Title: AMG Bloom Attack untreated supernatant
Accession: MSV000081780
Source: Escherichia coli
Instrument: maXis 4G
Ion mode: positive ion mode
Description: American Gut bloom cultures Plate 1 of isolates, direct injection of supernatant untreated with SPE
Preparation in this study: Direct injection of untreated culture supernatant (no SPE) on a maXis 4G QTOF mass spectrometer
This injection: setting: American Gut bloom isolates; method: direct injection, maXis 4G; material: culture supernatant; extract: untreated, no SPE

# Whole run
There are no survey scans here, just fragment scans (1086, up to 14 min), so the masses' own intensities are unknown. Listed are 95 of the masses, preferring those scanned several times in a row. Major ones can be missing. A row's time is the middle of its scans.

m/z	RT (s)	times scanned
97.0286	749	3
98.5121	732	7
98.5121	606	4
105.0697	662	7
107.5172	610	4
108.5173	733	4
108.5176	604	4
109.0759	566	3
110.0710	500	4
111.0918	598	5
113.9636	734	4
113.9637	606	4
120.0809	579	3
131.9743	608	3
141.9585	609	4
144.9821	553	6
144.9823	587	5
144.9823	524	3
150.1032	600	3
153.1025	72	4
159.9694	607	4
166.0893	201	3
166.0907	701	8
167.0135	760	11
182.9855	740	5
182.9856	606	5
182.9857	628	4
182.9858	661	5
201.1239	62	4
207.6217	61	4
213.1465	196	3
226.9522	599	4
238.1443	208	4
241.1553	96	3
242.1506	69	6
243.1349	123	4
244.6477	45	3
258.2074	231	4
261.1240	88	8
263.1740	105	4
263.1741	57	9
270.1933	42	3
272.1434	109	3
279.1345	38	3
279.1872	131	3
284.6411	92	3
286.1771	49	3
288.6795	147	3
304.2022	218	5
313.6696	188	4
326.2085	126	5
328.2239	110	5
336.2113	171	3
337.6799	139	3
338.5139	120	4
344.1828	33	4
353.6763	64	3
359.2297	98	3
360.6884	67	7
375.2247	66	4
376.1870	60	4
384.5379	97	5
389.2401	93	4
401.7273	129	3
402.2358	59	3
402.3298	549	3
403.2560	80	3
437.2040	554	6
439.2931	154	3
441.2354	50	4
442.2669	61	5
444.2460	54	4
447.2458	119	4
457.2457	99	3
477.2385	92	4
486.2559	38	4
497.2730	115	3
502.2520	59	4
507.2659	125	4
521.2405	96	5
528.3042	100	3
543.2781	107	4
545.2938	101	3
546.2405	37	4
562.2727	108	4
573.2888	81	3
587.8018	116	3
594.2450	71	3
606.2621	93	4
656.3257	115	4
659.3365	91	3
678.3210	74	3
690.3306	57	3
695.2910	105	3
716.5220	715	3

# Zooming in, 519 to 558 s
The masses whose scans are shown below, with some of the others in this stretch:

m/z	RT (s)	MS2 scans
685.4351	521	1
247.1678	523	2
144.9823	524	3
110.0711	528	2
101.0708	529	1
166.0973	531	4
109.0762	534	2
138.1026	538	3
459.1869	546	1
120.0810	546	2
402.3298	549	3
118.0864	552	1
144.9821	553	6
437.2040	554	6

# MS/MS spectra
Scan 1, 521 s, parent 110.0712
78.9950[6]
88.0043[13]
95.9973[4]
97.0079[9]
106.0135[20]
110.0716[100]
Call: Best ion formula, uncertain: C5H8N3+.

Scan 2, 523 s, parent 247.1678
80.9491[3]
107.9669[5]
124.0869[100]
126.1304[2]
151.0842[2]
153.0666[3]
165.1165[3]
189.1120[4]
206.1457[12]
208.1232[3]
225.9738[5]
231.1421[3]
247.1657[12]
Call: Best ion formula, uncertain: C12H19N6+. A better scan would help confirm this.
Assigned peaks:
  124.0869 = C6H10N3+ loss of C6H9N3
  247.1657 = precursor

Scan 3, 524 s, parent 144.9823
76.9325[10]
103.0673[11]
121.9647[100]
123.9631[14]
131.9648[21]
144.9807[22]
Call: Reads as inorganic or metal-containing ion.

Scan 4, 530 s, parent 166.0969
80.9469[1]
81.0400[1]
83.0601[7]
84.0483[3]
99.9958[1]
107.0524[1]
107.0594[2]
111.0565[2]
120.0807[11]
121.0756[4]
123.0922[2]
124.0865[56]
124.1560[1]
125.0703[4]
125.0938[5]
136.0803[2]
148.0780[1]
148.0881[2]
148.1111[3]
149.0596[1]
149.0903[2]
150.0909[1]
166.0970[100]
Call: C8H12N3O+; most likely C8H11N3O as [M+H]+. No structure assigned.
Assigned peaks:
  83.0601 = C4H7N2+ loss of C4H5NO
  121.0756 = C7H9N2+ loss of CH3NO
  124.0865 = C6H10N3+ loss of C2H2O
  125.0703 = C6H9N2O+ loss of C2H3N
  166.0970 = precursor

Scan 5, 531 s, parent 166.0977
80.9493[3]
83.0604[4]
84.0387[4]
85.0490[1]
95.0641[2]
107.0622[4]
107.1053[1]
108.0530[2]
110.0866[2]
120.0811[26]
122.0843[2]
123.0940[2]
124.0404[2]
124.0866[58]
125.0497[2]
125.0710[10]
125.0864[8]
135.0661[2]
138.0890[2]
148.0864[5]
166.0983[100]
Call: C8H12N3O+; most likely C8H11N3O as [M+H]+. No structure assigned. A better scan would help confirm this.
Assigned peaks:
  83.0604 = C4H7N2+ loss of C4H5NO
  124.0866 = C6H10N3+ loss of C2H2O
  125.0710 = C6H9N2O+ loss of C2H3N
  148.0864 = C8H10N3+ loss of H2O
  166.0983 = precursor

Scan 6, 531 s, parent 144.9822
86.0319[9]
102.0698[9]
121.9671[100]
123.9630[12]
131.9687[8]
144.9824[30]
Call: Best ion formula, uncertain: C2H7ClO3P+. Much of the strong signal is not assigned to this ion.

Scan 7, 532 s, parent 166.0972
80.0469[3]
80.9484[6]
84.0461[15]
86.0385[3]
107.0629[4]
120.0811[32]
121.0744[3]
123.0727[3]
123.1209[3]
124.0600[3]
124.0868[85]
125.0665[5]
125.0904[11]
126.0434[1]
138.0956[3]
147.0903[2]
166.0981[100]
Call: C8H12N3O+; most likely C8H11N3O as [M+H]+. No structure assigned. A better scan would help confirm this.
Assigned peaks:
  124.0868 = C6H10N3+ loss of C2H2O
  166.0981 = precursor

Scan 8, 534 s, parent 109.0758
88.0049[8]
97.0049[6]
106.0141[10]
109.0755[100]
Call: Best ion formula, uncertain: C6H9N2+. A better scan would help confirm this.

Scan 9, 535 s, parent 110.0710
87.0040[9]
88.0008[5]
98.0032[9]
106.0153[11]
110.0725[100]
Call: Best ion formula, uncertain: C5H8N3+.

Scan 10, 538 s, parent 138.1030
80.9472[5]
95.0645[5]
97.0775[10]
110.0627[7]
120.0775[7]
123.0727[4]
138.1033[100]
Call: Best ion formula, uncertain: C7H12N3+.

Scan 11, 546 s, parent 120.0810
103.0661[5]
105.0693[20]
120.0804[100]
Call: Ion formula C8H10N+; adduct and structure open. A better scan would help confirm this.

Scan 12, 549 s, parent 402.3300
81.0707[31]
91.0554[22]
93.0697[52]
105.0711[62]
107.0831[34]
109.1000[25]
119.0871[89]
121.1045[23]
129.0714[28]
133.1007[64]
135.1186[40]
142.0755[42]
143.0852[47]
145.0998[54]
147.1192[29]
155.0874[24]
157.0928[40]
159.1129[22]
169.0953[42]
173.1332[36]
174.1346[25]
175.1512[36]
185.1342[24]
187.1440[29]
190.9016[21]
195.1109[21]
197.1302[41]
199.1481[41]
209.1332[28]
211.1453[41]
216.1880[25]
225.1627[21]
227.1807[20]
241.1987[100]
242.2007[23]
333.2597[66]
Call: By mass alone: 174.1346 C6H16N5O+, 173.1332 C13H17+, 143.0852 C11H11+, 133.1007 C10H13+, 93.0697 C7H9+, 81.0707 C6H9+.

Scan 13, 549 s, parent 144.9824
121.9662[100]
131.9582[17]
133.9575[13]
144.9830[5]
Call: Best ion formula, uncertain: C5H2N2NaS+. A better scan would help confirm this. Much of the strong signal is not assigned to this ion.

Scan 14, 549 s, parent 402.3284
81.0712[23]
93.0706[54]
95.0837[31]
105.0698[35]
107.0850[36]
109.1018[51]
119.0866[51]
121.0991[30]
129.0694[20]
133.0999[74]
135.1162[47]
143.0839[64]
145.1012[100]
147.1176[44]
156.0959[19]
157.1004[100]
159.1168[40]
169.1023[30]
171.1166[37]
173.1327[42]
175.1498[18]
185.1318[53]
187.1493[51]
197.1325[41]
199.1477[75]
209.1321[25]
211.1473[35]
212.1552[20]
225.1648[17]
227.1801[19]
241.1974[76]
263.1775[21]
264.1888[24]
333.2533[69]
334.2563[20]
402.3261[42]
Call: By mass alone: 173.1327 C13H17+, 171.1166 C13H15+, 169.1023 C13H13+, 159.1168 C12H15+, 147.1176 C11H15+, 145.1012 C11H13+, 135.1162 C10H15+, 129.0694 C10H9+, 119.0866 C9H11+, 109.1018 C8H13+, 107.0850 C8H11+, 105.0698 C8H9+, 93.0706 C7H9+.

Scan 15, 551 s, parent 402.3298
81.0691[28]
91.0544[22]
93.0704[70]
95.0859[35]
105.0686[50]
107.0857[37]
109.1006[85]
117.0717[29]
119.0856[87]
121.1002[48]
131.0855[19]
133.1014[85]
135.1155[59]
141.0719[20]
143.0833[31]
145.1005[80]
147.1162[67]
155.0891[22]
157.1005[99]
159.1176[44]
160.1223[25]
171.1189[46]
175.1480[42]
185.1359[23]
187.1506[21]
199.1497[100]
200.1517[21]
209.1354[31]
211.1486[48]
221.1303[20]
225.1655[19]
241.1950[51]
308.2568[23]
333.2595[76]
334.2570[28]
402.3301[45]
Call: By mass alone: 159.1176 C12H15+, 157.1005 C12H13+, 147.1162 C11H15+, 145.1005 C11H13+, 133.1014 C10H13+, 131.0855 C10H11+, 119.0856 C9H11+, 109.1006 C8H13+, 107.0857 C8H11+, 95.0859 C7H11+, 93.0704 C7H9+, 91.0544 C7H7+.

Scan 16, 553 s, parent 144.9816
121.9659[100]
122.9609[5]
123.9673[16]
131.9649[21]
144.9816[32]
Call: Reads as inorganic or metal-containing ion.

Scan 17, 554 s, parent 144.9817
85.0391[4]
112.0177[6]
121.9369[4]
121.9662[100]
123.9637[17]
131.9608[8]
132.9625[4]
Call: Reads as inorganic or metal-containing ion.

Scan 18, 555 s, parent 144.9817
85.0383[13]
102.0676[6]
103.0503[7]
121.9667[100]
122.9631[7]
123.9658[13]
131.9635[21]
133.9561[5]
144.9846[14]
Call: Reads as inorganic or metal-containing ion.

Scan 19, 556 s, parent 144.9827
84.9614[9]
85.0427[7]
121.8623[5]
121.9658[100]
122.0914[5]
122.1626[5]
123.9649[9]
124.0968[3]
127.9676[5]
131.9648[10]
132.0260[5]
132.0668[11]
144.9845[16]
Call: Reads as inorganic or metal-containing ion.

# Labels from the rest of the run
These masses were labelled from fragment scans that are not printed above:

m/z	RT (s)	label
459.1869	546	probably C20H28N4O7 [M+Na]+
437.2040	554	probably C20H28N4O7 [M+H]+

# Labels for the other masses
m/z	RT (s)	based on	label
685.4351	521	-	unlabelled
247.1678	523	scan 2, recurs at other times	tentatively C12H19N6+ (perhaps background, or a peak's tail)
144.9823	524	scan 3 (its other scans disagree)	probably an inorganic or metal-containing ion
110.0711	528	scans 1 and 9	tentatively C5H8N3+
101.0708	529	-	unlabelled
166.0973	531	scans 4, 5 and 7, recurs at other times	probably C8H11N3O [M+H]+ (perhaps background, or a peak's tail)
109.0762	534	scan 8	tentatively C6H9N2+
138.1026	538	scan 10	tentatively C7H12N3+
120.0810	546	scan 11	probably C8H10N+
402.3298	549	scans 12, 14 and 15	unlabelled
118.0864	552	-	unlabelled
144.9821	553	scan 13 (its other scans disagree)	tentatively C5H2N2NaS+ (the spectrum may be mixed)